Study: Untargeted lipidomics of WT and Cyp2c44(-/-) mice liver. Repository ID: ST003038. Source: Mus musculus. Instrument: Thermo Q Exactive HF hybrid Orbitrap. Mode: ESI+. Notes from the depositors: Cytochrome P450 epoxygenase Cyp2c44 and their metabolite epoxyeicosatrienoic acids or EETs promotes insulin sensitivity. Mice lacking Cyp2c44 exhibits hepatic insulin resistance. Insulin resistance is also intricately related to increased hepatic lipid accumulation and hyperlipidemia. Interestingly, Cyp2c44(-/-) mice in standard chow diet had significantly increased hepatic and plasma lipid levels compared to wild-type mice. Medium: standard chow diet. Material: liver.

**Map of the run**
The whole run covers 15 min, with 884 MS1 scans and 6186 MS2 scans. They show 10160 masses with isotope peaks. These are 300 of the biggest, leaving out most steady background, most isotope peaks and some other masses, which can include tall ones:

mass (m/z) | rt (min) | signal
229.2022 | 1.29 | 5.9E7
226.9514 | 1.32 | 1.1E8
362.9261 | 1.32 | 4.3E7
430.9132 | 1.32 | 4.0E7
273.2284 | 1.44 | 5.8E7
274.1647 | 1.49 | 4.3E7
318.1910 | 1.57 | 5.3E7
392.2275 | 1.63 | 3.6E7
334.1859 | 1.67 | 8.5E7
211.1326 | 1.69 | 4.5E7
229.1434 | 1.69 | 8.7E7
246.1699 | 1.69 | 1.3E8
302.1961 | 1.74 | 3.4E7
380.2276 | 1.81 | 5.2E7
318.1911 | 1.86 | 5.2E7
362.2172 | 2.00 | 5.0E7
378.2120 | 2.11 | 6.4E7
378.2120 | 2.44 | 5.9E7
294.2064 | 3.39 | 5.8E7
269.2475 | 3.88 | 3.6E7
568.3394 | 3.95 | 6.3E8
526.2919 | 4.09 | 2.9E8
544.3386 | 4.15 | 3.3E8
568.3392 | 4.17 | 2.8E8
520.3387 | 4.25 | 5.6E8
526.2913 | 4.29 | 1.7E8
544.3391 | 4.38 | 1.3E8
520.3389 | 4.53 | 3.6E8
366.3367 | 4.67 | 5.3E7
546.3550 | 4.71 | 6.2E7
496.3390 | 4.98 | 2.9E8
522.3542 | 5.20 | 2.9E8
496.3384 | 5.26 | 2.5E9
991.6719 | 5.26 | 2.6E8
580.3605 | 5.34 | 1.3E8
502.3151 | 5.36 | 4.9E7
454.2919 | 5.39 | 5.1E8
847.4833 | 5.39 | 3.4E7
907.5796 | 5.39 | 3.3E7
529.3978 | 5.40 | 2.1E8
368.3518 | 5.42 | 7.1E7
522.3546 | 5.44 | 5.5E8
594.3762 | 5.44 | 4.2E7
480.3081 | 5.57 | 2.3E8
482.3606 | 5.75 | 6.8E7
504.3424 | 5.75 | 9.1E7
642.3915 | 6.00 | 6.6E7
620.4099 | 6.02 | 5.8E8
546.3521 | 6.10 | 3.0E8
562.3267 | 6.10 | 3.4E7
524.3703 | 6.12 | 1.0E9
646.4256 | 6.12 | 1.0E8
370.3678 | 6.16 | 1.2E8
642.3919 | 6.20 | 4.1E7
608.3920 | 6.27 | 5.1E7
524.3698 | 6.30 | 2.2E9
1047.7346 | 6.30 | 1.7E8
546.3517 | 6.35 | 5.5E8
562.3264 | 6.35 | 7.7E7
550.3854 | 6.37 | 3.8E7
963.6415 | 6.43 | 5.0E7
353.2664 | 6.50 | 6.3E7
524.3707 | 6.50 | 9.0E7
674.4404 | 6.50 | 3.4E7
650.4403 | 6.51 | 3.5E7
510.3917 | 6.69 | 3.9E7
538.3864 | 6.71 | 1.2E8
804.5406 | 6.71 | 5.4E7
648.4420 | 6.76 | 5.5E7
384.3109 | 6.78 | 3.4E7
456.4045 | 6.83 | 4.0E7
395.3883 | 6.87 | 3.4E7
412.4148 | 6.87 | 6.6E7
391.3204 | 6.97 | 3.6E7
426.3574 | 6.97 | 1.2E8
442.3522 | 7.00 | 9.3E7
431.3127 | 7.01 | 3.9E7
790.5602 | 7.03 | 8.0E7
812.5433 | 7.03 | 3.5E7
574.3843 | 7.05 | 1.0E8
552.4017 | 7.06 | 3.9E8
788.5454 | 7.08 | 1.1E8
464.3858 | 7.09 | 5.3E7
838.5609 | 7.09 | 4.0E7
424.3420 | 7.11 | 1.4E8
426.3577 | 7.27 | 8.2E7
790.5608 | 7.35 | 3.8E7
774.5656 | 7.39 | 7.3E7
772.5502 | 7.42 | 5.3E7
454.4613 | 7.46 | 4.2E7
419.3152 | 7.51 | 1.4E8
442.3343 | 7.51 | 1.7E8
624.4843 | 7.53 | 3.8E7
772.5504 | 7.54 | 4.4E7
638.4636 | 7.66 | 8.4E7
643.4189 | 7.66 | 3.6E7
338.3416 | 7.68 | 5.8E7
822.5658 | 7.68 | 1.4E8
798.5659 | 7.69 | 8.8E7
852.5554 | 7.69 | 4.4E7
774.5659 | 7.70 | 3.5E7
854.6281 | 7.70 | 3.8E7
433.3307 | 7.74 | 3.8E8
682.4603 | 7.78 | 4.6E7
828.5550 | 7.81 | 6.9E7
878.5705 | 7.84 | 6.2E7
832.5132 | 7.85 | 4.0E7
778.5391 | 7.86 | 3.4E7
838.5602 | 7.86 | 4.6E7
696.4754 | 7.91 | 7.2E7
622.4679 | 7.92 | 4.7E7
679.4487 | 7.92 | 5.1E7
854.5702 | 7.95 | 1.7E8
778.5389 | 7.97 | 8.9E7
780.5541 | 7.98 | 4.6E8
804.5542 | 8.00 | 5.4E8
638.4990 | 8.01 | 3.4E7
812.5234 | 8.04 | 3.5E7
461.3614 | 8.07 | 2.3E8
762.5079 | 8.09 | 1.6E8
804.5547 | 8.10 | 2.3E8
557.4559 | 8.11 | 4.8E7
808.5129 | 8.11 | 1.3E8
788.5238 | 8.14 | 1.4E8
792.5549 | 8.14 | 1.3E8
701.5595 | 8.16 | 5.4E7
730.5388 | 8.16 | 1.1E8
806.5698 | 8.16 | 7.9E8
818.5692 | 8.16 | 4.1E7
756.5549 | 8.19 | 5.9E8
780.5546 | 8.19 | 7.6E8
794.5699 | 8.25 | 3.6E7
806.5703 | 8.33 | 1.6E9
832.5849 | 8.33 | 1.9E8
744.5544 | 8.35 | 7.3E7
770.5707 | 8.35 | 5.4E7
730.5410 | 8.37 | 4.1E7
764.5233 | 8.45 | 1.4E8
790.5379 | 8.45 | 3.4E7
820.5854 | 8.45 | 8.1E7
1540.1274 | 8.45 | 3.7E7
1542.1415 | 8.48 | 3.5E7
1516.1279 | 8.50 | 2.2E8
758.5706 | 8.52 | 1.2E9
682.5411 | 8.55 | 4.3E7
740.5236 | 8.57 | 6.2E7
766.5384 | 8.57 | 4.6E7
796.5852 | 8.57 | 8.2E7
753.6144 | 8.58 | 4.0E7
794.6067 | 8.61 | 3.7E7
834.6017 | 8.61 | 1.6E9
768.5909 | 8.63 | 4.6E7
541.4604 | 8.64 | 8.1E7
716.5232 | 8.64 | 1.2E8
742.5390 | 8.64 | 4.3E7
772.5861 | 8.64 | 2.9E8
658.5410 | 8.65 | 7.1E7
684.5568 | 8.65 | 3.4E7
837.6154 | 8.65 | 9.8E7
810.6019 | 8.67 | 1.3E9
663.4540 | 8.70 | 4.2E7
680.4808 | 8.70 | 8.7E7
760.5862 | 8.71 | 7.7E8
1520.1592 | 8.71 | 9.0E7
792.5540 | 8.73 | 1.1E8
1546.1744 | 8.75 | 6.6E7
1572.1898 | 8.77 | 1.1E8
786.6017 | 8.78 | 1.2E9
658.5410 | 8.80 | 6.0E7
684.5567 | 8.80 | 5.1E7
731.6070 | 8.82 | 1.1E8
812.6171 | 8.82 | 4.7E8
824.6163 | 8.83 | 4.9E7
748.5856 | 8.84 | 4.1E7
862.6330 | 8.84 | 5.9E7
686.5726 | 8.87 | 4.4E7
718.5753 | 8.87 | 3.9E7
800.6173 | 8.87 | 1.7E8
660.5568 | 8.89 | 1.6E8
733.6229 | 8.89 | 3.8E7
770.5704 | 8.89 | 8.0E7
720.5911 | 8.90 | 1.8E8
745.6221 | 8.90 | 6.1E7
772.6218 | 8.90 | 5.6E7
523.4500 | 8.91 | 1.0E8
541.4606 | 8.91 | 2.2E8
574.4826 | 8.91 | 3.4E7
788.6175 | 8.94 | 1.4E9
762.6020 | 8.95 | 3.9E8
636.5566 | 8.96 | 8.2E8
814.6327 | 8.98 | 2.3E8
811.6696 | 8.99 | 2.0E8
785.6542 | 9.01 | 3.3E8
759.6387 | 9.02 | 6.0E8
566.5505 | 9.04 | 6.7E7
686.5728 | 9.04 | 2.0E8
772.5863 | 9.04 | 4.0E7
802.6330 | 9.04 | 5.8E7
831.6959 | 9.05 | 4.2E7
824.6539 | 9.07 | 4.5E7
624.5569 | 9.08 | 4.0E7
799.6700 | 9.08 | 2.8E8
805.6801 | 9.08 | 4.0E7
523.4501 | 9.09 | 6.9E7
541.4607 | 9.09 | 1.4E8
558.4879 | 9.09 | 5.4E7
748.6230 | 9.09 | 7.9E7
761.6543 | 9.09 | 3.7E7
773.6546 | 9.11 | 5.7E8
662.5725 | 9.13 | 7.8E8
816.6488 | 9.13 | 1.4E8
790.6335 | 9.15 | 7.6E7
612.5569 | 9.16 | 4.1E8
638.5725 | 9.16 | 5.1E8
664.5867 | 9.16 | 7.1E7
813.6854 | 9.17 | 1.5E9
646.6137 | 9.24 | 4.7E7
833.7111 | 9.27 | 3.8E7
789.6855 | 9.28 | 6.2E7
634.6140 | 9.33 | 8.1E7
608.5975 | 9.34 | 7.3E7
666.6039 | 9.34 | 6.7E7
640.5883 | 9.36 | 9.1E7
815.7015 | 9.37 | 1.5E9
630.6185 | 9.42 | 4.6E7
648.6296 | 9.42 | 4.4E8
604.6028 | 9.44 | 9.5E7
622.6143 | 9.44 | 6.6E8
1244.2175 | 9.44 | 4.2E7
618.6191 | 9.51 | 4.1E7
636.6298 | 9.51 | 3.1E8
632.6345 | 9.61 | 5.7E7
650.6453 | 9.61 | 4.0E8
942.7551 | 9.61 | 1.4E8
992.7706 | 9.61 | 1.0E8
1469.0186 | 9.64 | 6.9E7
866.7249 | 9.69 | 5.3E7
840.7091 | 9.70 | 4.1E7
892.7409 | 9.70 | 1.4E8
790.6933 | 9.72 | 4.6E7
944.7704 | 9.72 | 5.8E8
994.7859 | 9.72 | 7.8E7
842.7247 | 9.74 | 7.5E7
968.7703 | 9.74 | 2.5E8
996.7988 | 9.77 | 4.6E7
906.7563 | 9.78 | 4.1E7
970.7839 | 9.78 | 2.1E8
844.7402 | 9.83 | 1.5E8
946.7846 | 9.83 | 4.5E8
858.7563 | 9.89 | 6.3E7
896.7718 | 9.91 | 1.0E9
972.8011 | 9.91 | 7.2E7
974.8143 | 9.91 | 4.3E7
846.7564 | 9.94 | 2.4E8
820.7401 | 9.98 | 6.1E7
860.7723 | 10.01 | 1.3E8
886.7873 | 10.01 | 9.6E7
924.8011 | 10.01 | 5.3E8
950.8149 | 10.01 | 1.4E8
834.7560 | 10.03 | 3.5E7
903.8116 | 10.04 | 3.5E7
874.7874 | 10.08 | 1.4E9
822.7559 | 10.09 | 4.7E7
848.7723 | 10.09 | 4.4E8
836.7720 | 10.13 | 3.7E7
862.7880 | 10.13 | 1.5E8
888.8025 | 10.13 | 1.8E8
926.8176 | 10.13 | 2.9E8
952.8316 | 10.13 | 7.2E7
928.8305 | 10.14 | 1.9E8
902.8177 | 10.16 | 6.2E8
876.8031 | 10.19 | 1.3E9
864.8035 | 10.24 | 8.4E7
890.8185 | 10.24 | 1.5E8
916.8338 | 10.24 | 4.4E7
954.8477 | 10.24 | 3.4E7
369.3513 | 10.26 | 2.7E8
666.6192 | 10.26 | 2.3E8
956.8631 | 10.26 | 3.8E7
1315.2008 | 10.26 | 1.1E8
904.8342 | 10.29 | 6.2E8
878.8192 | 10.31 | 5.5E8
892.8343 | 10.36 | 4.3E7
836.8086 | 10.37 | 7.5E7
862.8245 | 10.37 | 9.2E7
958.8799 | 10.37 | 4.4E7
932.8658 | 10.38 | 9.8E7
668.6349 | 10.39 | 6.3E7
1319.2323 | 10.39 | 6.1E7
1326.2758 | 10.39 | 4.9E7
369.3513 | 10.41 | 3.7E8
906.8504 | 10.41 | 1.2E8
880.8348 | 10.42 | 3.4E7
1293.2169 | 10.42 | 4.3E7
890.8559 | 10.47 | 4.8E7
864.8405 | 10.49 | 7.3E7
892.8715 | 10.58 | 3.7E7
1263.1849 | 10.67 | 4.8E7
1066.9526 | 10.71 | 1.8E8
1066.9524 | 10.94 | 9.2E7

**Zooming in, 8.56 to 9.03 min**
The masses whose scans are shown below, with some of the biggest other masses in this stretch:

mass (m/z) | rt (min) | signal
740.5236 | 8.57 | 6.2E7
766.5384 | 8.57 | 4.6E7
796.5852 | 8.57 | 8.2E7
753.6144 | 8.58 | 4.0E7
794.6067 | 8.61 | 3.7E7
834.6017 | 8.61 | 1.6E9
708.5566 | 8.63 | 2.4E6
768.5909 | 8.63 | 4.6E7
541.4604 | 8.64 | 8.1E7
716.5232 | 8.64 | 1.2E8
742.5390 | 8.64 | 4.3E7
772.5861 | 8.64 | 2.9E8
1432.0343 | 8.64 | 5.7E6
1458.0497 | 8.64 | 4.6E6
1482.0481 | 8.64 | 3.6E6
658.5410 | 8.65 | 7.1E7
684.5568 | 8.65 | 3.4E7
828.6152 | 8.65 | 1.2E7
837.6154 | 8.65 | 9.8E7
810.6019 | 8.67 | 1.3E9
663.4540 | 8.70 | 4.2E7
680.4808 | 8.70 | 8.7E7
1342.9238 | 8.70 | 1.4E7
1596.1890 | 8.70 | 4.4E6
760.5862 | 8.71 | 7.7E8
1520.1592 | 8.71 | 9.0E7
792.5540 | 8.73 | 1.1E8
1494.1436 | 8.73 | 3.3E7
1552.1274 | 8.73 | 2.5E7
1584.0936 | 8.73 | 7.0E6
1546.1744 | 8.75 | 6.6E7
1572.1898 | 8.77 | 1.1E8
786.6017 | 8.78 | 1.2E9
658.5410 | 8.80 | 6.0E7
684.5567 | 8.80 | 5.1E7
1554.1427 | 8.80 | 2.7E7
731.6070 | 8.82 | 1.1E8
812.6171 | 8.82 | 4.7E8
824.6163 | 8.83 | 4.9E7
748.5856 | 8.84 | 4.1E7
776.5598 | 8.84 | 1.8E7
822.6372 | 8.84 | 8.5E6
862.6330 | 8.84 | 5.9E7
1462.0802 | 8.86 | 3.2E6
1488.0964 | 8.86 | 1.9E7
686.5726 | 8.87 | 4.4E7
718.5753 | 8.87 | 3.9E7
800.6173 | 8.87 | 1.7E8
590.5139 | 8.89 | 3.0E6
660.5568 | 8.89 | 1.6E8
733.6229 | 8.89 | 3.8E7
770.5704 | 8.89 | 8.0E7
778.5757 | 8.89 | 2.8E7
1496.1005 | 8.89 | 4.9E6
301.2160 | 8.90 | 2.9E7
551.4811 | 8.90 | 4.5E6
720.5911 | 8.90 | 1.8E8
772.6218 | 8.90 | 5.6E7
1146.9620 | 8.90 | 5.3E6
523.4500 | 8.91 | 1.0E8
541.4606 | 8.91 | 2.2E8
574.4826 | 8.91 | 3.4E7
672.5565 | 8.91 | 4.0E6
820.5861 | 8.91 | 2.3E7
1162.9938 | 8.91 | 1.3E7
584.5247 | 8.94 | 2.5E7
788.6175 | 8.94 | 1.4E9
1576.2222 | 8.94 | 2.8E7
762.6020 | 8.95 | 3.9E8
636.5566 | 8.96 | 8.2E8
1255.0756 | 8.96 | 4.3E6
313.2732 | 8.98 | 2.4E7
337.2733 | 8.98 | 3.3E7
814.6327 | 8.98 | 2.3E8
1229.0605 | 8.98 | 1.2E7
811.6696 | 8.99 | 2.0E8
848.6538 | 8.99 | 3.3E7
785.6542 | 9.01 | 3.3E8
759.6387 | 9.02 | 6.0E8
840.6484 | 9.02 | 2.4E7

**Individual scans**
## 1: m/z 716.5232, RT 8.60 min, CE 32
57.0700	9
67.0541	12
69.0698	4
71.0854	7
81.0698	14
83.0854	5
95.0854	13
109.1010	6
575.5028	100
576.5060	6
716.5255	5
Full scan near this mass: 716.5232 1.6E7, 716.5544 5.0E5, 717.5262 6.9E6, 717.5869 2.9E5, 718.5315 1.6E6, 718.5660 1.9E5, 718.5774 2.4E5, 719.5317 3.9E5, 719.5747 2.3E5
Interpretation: [M+H]+ of PE 34:2, C39H74NO8P (rule-based lipid annotation).
Peak assignments:
- 57.0700 = C4H9+
- 67.0541 = C5H7+
- 69.0698 = C5H9+
- 71.0854 = C5H11+
- 81.0698 = C6H9+
- 83.0854 = C6H11+
- 95.0854 = C7H11+
- 109.1010 = C8H13+
- 575.5028 = C37H67O4+
- 716.5255 = C39H75NO8P+ (precursor)

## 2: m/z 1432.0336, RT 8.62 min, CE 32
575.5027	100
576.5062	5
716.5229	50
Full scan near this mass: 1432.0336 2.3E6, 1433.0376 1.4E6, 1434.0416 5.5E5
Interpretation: Comes out with scan 1, and the two masses fit one molecule, C39H74NO8P, as [M+H]+ there and [2M+H]+ here. The ion is then C78H149N2O16P2+.

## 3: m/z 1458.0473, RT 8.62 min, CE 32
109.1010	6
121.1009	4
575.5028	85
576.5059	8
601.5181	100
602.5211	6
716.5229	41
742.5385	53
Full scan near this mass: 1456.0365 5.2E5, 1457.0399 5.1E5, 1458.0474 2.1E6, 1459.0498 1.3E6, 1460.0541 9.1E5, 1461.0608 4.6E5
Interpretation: Best ion formula, uncertain: C78H152N2NaO16P2+. This ion alone may not settle the call. Much of the strong signal is not assigned to this ion.

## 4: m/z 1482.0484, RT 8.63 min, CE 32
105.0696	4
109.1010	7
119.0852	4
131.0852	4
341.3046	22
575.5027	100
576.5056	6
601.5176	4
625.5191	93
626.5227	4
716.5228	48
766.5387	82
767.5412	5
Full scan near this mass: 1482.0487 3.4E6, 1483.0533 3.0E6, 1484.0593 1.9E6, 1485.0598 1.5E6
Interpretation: Best ion formula, uncertain: C80H152N2NaO16P2+. This ion alone may not settle the call. Much of the strong signal is not assigned to this ion.

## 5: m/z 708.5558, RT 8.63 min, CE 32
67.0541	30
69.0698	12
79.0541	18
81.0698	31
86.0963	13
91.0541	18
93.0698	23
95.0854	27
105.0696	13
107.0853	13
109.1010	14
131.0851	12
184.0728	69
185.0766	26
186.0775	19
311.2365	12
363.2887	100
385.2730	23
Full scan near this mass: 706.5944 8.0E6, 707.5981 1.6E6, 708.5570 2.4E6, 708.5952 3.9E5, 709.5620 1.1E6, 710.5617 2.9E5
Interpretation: By mass alone: 131.0851 C10H11+, 109.1010 C8H13+, 107.0853 C8H11+, 105.0696 C8H9+, 95.0854 C7H11+, 93.0698 C7H9+, 91.0541 C7H7+, 86.0963 C5H12N+, 81.0698 C6H9+, 79.0541 C6H7+, 69.0698 C5H9+, 67.0541 C5H7+. Possible markers: 91.0541 (benzyl or tropylium).

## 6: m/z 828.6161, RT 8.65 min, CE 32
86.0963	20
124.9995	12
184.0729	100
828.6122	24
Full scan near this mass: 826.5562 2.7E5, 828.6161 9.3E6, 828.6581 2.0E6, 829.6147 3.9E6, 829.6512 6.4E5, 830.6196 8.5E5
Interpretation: Best ion formula, uncertain: C46H87NO9P+. This ion alone may not settle the call. (p = 0.83).
Peak assignments:
- 86.0963 = C5H12N+
- 124.9995 = C2H6O4P+
- 184.0729 = C5H15NO4P+
- 828.6122 = C46H87NO9P+ (precursor)

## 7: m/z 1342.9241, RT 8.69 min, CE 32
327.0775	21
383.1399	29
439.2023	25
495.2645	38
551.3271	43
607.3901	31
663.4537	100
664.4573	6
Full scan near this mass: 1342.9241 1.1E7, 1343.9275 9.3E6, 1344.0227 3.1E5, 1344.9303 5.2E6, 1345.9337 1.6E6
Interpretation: Ion formula C84H130NO8P2+; adduct and structure open. This ion alone may not settle the call. Much of the strong signal is not assigned to this ion.

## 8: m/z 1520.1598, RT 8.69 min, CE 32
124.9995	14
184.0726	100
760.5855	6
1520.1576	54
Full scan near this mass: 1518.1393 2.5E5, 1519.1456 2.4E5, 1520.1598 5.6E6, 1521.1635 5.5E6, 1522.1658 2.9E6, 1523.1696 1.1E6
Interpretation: Probably PC 34:1, C42H82NO8P, as [2M+H]+. This ion alone may not settle the call. (p = 0.87).
Peak assignments:
- 124.9995 = C2H6O4P+
- 184.0726 = C5H15NO4P+
- 1520.1576 = C84H165N2O16P2+ (precursor)

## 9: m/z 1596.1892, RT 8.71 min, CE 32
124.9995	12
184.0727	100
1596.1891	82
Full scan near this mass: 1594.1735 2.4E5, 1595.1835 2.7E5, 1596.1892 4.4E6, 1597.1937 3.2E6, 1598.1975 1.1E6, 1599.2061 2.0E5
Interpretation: Best ion formula, uncertain: C90H169N2O16P2+.
Peak assignments:
- 124.9995 = C2H6O4P+
- 184.0727 = C5H15NO4P+
- 1596.1891 = C90H169N2O16P2+ (precursor)

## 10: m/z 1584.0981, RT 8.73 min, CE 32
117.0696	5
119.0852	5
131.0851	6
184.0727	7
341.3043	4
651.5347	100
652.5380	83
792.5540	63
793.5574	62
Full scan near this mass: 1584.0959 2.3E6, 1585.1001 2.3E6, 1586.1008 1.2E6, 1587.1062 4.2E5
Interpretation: Ion formula C90H157N2O16P2+; adduct and structure open. This ion alone may not settle the call. Much of the strong signal is not assigned to this ion.

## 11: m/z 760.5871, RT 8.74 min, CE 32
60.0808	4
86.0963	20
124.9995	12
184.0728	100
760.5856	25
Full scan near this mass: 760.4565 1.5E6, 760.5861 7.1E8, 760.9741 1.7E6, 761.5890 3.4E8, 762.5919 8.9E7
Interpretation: Comes out with scan 8, and together they fit one molecule, C42H82NO8P, as [2M+H]+ there and [M+H]+ here. [M+H]+ of PC 34:1, C42H82NO8P (rule-based lipid annotation).
Peak assignments:
- 60.0808 = C3H10N+
- 86.0963 = C5H12N+
- 124.9995 = C2H6O4P+
- 184.0728 = C5H15NO4P+
- 760.5856 = C42H83NO8P+ (precursor)

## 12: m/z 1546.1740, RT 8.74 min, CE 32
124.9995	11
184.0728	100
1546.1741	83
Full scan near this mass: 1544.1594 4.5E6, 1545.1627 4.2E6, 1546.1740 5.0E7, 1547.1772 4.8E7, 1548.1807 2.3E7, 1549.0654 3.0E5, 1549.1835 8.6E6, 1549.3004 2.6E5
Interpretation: Probably PC 34:0, C42H84NO8P, as [2M+Na]+. This ion alone may not settle the call. (p = 0.71)

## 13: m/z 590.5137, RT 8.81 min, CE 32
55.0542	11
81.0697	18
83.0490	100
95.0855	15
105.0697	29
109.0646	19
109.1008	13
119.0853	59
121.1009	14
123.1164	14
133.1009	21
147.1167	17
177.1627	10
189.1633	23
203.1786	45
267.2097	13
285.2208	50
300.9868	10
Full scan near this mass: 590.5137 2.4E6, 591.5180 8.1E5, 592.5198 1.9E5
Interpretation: Likely formula C37H64O4 ([M+NH4]+, ion C37H68NO4+). (p = 0.83).
Peak assignments:
- 55.0542 = C4H7+
- 81.0697 = C6H9+
- 83.0490 = C5H7O+
- 95.0855 = C7H11+
- 105.0697 = C8H9+
- 109.0646 = C7H9O+
- 109.1008 = C8H13+
- 119.0853 = C9H11+
- 133.1009 = C10H13+
- 147.1167 = C11H15+
- 177.1627 = C13H21+
- 189.1633 = C14H21+
- 203.1786 = C15H23+
- 267.2097 = C20H27+
- 285.2208 = C20H29O+

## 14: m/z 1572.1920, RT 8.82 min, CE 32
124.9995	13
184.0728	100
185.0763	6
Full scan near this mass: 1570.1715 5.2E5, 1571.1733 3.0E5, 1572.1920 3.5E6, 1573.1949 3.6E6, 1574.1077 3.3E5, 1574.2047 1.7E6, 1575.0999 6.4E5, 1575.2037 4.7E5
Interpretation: [2M+H]+ of PC 36:2, C44H84NO8P. This ion alone may not settle the call. (p = 0.90).
Peak assignments:
- 124.9995 = C2H6O4P+
- 184.0728 = C5H15NO4P+

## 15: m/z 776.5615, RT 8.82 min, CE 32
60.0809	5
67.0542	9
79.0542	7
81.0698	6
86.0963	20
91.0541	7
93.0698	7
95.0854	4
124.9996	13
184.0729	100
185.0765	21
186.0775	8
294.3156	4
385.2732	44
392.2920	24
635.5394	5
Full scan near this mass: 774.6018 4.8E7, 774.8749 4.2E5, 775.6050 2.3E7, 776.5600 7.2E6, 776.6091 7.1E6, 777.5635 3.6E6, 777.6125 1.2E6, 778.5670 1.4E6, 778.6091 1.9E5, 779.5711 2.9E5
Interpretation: Best ion formula, uncertain: C45H79NO7P+. (p = 0.85).
Peak assignments:
- 60.0809 = C3H10N+
- 67.0542 = C5H7+
- 79.0542 = C6H7+
- 81.0698 = C6H9+
- 86.0963 = C5H12N+
- 91.0541 = C7H7+
- 93.0698 = C7H9+
- 95.0854 = C7H11+
- 124.9996 = C2H6O4P+
- 184.0729 = C5H15NO4P+
- 294.3156 = C20H40N+
- 635.5394 = C43H71O3+

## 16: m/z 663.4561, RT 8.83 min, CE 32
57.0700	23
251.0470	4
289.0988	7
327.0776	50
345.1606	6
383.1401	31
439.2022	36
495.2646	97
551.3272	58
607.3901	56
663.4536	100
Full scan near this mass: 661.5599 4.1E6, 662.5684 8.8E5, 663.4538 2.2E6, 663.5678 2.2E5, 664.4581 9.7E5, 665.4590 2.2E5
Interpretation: Formula C42H63O4P, ion [M+H]+. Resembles Tris(2,4-di-tert-butylphenyl)phosphate (CC(C)(C)c1ccc(OP(=O)(Oc2ccc(C(C)(C)C)cc2C(C)(C)C)Oc2ccc(C(C)(C)C)cc2C(C)(C)C)c(C(C)(C)C)c1) but not peak for peak; possibly an isomer.
Peak assignments:
- 327.0776 = C18H16O4P+
- 383.1401 = C22H24O4P+
- 439.2022 = C26H32O4P+
- 495.2646 = C30H40O4P+
- 551.3272 = C34H48O4P+
- 607.3901 = C38H56O4P+
- 663.4536 = C42H64O4P+ (precursor)

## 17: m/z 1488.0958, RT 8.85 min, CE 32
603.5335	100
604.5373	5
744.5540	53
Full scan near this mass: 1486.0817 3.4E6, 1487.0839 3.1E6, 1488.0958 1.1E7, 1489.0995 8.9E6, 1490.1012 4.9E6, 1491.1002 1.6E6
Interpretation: Ion formula C82H157N2O16P2+; adduct and structure open. This ion alone may not settle the call. Much of the strong signal is not assigned to this ion.

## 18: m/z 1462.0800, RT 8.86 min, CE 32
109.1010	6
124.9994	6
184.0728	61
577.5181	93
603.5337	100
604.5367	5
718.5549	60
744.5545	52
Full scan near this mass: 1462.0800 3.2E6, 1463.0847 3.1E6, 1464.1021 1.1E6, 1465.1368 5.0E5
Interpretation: Ion formula C78H156N2NaO16P2+; adduct and structure open. This ion alone may not settle the call. Much of the strong signal is not assigned to this ion.

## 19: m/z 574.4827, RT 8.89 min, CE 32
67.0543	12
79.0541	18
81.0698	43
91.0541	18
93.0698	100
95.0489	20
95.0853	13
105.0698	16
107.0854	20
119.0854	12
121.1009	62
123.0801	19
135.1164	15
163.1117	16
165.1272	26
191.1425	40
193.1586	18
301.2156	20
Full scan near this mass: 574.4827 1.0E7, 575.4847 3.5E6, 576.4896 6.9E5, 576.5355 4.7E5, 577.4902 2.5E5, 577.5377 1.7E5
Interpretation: Best ion formula, uncertain: C36H64NO4+. (p = 0.54).
Peak assignments:
- 67.0543 = C5H7+
- 79.0541 = C6H7+
- 81.0698 = C6H9+
- 91.0541 = C7H7+
- 93.0698 = C7H9+
- 95.0489 = C6H7O+
- 95.0853 = C7H11+
- 105.0698 = C8H9+
- 107.0854 = C8H11+
- 119.0854 = C9H11+
- 135.1164 = C10H15+
- 163.1117 = C11H15O+
- 165.1272 = C11H17O+
- 191.1425 = C13H19O+
- 193.1586 = C13H21O+
- 301.2156 = C20H29O2+

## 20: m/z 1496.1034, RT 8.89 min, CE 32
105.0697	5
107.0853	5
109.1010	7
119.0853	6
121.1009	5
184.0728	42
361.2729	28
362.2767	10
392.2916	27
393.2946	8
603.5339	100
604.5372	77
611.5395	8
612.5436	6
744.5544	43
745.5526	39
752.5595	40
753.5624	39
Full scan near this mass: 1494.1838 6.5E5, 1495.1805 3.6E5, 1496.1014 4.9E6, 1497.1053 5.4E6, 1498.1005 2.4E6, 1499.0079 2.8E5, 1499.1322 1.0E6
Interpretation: By mass alone: 119.0853 C9H11+, 109.1010 C8H13+, 105.0697 C8H9+.

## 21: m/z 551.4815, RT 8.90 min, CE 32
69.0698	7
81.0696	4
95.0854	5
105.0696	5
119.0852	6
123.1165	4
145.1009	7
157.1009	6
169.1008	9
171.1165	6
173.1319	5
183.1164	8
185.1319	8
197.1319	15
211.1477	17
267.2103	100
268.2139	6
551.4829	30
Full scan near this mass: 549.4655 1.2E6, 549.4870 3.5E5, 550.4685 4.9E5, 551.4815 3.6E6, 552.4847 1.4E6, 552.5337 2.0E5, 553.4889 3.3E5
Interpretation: Best ion formula, uncertain: C38H63O2+. (p = 0.55).
Chance of each structure for C38H62O2 [M+H]+:
- CCCCCCCCCCCCCCCCCC(=O)OCC=C(C)C=CC=C(C)C=CC1=C(C)C=CCC1(C)C (in silico) 18%
- not listed 82%
Peak assignments:
- 69.0698 = C5H9+
- 81.0696 = C6H9+
- 95.0854 = C7H11+
- 105.0696 = C8H9+
- 119.0852 = C9H11+
- 145.1009 = C11H13+
- 157.1009 = C12H13+
- 169.1008 = C13H13+
- 171.1165 = C13H15+
- 173.1319 = C13H17+
- 183.1164 = C14H15+
- 185.1319 = C14H17+
- 197.1319 = C15H17+
- 211.1477 = C16H19+
- 267.2103 = C20H27+
- 551.4829 = C38H63O2+ (precursor)

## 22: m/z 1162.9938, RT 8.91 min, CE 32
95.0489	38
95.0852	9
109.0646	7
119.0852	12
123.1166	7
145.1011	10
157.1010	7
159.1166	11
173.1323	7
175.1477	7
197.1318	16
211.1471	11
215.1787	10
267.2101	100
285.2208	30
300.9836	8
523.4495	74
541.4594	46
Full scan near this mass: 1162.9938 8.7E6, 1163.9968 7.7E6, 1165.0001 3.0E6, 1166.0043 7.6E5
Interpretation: By mass alone: 173.1323 C13H17+, 159.1166 C12H15+, 157.1010 C12H13+, 145.1011 C11H13+, 119.0852 C9H11+, 95.0852 C7H11+.

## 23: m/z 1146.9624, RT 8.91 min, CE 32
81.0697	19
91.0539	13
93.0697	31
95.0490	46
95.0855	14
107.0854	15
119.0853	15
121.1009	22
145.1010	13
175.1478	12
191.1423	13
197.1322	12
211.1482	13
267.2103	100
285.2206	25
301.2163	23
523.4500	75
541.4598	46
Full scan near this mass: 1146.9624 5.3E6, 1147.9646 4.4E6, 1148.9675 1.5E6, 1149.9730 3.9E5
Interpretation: By mass alone: 145.1010 C11H13+, 119.0853 C9H11+, 107.0854 C8H11+, 95.0855 C7H11+, 93.0697 C7H9+, 91.0539 C7H7+, 81.0697 C6H9+.

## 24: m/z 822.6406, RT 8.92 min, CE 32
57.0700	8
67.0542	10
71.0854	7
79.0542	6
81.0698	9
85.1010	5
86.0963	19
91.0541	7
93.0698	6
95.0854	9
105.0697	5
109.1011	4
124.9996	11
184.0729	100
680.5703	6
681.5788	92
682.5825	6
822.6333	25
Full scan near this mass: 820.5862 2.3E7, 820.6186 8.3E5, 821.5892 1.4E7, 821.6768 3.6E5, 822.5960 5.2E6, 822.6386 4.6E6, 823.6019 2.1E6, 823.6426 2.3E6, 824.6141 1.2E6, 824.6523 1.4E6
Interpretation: Probably PC O-40:5, C48H88NO7P, as [M+H]+. (p = 0.74) The spectrum may be mixed.
Peak assignments:
- 57.0700 = C4H9+
- 67.0542 = C5H7+
- 71.0854 = C5H11+
- 79.0542 = C6H7+
- 81.0698 = C6H9+
- 85.1010 = C6H13+
- 86.0963 = C5H12N+
- 91.0541 = C7H7+
- 93.0698 = C7H9+
- 95.0854 = C7H11+
- 105.0697 = C8H9+
- 109.1011 = C8H13+
- 124.9996 = C2H6O4P+
- 184.0729 = C5H15NO4P+
- 822.6333 = C48H89NO7P+ (precursor)

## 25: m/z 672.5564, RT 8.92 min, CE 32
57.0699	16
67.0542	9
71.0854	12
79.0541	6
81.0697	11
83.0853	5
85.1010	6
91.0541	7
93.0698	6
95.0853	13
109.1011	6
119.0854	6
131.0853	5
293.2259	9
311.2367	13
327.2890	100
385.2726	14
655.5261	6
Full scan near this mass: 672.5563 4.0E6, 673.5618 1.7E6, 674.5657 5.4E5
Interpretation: Likely formula C42H70O5 ([M+NH4]+, ion C42H74NO5+). (p = 0.96).
Peak assignments:
- 57.0699 = C4H9+
- 67.0542 = C5H7+
- 71.0854 = C5H11+
- 79.0541 = C6H7+
- 81.0697 = C6H9+
- 83.0853 = C6H11+
- 85.1010 = C6H13+
- 91.0541 = C7H7+
- 93.0698 = C7H9+
- 95.0853 = C7H11+
- 109.1011 = C8H13+
- 119.0854 = C9H11+
- 131.0853 = C10H11+
- 293.2259 = C22H29+
- 311.2367 = C22H31O+
- 327.2890 = C20H39O3+
- 385.2726 = C25H37O3+
- 655.5261 = C42H71O5+

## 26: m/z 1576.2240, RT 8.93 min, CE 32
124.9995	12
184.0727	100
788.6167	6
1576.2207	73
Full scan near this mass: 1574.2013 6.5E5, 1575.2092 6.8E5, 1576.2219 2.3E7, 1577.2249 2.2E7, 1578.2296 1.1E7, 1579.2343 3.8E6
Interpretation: [2M+H]+ of PC 36:1, C44H86NO8P. This ion alone may not settle the call. (p = 0.90).
Peak assignments:
- 124.9995 = C2H6O4P+
- 184.0727 = C5H15NO4P+
- 1576.2207 = C88H173N2O16P2+ (precursor)

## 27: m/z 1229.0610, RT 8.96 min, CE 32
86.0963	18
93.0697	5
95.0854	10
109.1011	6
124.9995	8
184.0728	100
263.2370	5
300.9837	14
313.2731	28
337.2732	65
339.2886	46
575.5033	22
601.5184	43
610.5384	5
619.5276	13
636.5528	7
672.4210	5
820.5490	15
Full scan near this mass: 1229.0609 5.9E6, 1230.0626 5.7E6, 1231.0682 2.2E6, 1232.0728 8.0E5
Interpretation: By mass alone: 109.1011 C8H13+, 95.0854 C7H11+, 86.0963 C5H12N+.

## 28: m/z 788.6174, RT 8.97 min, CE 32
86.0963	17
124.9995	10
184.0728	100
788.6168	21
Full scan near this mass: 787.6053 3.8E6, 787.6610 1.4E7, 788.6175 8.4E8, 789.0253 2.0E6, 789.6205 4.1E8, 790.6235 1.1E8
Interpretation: Comes out with scan 26, and together they fit one molecule, C44H86NO8P, as [2M+H]+ there and [M+H]+ here. Lipid: PC 36:1 (C44H86NO8P, [M+H]+).
Peak assignments:
- 86.0963 = C5H12N+
- 124.9995 = C2H6O4P+
- 184.0728 = C5H15NO4P+
- 788.6168 = C44H87NO8P+ (precursor)

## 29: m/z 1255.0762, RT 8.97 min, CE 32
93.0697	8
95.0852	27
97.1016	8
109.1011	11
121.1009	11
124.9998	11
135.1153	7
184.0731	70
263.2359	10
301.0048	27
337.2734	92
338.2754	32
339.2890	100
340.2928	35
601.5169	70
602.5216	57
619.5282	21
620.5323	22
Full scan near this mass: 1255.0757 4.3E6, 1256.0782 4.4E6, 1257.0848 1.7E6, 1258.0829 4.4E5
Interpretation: By mass alone: 109.1011 C8H13+, 97.1016 C7H13+, 95.0852 C7H11+, 93.0697 C7H9+.

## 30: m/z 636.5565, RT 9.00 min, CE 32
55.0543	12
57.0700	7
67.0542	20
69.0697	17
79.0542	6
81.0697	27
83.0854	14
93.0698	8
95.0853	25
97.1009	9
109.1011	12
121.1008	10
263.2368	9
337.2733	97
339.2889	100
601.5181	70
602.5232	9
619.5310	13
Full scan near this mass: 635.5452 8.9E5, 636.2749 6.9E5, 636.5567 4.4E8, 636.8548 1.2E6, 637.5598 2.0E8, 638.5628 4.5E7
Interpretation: diacylglycerol; DG 18:1_18:2; C39H70O5; [M+NH4]+.
Peak assignments:
- 55.0543 = C4H7+
- 57.0700 = C4H9+
- 67.0542 = C5H7+
- 69.0697 = C5H9+
- 79.0542 = C6H7+
- 81.0697 = C6H9+
- 83.0854 = C6H11+
- 93.0698 = C7H9+
- 95.0853 = C7H11+
- 97.1009 = C7H13+
- 109.1011 = C8H13+
- 263.2368 = C18H31O+
- 337.2733 = C21H37O3+
- 339.2889 = C21H39O3+
- 601.5181 = C39H69O4+
- 619.5310 = C39H71O5+

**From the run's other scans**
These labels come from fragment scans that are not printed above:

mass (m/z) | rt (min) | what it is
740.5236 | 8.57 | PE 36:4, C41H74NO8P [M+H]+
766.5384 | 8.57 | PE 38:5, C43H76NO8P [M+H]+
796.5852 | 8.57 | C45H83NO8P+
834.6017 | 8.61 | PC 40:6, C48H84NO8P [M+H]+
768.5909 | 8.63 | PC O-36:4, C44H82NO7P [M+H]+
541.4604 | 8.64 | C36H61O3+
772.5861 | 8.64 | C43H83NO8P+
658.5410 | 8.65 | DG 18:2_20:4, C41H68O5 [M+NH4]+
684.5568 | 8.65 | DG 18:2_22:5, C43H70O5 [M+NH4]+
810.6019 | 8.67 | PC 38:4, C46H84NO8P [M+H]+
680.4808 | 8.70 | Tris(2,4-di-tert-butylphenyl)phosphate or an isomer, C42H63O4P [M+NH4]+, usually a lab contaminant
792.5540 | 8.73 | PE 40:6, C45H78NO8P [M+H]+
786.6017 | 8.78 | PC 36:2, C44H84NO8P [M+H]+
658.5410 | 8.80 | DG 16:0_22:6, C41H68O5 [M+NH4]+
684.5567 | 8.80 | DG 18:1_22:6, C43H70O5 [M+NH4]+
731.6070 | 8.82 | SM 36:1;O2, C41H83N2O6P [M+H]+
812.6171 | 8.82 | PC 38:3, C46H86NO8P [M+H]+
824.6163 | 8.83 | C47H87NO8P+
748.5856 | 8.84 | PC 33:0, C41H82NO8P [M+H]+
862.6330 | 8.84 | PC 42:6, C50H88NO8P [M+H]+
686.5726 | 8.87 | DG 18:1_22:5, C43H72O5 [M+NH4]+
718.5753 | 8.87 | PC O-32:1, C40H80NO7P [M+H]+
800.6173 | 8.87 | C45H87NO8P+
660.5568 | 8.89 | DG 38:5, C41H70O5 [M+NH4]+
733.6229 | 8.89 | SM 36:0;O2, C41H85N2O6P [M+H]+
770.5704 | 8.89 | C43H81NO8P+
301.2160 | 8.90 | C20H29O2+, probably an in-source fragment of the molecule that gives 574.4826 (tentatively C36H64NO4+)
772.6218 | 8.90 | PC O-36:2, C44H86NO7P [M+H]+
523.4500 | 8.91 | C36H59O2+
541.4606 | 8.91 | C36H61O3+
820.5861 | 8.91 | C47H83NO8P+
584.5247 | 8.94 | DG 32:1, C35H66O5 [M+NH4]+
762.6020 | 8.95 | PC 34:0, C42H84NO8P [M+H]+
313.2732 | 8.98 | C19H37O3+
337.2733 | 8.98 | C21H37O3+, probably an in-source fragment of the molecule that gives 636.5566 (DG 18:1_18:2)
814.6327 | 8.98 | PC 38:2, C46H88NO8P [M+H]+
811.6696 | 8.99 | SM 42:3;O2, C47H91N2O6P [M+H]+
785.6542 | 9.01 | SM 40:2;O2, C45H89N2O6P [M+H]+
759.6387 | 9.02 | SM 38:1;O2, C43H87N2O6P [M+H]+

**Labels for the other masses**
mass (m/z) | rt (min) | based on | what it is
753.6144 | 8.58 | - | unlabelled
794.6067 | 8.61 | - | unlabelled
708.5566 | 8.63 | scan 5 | unlabelled
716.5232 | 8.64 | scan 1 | PE 34:2, C39H74NO8P [M+H]+
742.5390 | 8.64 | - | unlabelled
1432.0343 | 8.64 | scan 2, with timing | probably [2M+H]+ of the molecule that gives 716.5232 (PE 34:2)
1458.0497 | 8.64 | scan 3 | tentatively C78H152N2NaO16P2+ (the spectrum may be mixed)
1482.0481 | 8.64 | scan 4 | tentatively C80H152N2NaO16P2+ (the spectrum may be mixed)
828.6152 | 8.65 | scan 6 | tentatively C46H87NO9P+
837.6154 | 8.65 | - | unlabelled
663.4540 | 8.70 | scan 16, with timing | probably [M+H]+ of the molecule that gives 680.4808 (Tris(2,4-di-tert-butylphenyl)phosphate or an isomer), usually a lab contaminant
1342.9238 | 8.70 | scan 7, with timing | probably [2M+NH4]+ of the molecule that gives 680.4808 (Tris(2,4-di-tert-butylphenyl)phosphate or an isomer), usually a lab contaminant
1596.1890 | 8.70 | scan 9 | tentatively C90H169N2O16P2+
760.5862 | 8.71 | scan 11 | PC 34:1, C42H82NO8P [M+H]+
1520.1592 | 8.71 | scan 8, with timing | probably [2M+H]+ of the molecule that gives 760.5862 (PC 34:1)
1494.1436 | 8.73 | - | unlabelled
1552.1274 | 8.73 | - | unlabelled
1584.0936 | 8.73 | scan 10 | probably C90H157N2O16P2+ (the spectrum may be mixed)
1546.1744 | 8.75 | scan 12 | likely PC 34:0, C42H84NO8P [2M+Na]+
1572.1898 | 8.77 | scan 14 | likely PC 36:2, C44H84NO8P [2M+H]+
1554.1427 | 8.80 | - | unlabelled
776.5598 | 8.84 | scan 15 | tentatively C45H79NO7P+
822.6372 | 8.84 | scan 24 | likely PC O-40:5, C48H88NO7P [M+H]+ (the spectrum may be mixed)
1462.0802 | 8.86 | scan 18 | probably C78H156N2NaO16P2+ (the spectrum may be mixed)
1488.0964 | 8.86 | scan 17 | probably C82H157N2O16P2+ (the spectrum may be mixed)
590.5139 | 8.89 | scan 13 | probably C37H64O4 [M+NH4]+
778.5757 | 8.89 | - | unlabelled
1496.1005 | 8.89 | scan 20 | unlabelled
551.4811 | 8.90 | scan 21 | tentatively C38H63O2+
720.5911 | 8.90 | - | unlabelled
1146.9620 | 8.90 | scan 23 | unlabelled
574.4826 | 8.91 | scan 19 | tentatively C36H64NO4+
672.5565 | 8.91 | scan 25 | probably C42H70O5 [M+NH4]+
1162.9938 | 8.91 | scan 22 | unlabelled
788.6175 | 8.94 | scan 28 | PC 36:1, C44H86NO8P [M+H]+
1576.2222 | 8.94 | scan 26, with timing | probably [2M+H]+ of the molecule that gives 788.6175 (PC 36:1)
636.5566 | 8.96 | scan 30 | DG 18:1_18:2, C39H70O5 [M+NH4]+
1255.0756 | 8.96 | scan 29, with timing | probably [2M+NH4]+ of the molecule that gives 636.5566 (DG 18:1_18:2)
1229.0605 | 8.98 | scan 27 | unlabelled
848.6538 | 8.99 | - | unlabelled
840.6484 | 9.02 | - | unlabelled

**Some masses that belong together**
- At 8.64 min, 2 masses probably come from one molecule, PE 34:2 (C39H74NO8P): 716.5232 [M+H]+ and 1432.0343 [2M+H]+.
- At 8.70 min, 3 masses probably come from one molecule, Tris(2,4-di-tert-butylphenyl)phosphate or an isomer (C42H63O4P), usually a lab contaminant: 680.4808 [M+NH4]+, 663.4540 [M+H]+ and 1342.9238 [2M+NH4]+.
- At 8.71 min, 2 masses probably come from one molecule, PC 34:1 (C42H82NO8P): 760.5862 [M+H]+ and 1520.1592 [2M+H]+.
- At 8.94 min, 2 masses probably come from one molecule, PC 36:1 (C44H86NO8P): 788.6175 [M+H]+ and 1576.2222 [2M+H]+.
- At 8.96 min, 3 masses probably come from one molecule, DG 18:1_18:2 (C39H70O5): 636.5566 [M+NH4]+, 1255.0756 [2M+NH4]+ and 337.2733 fragment.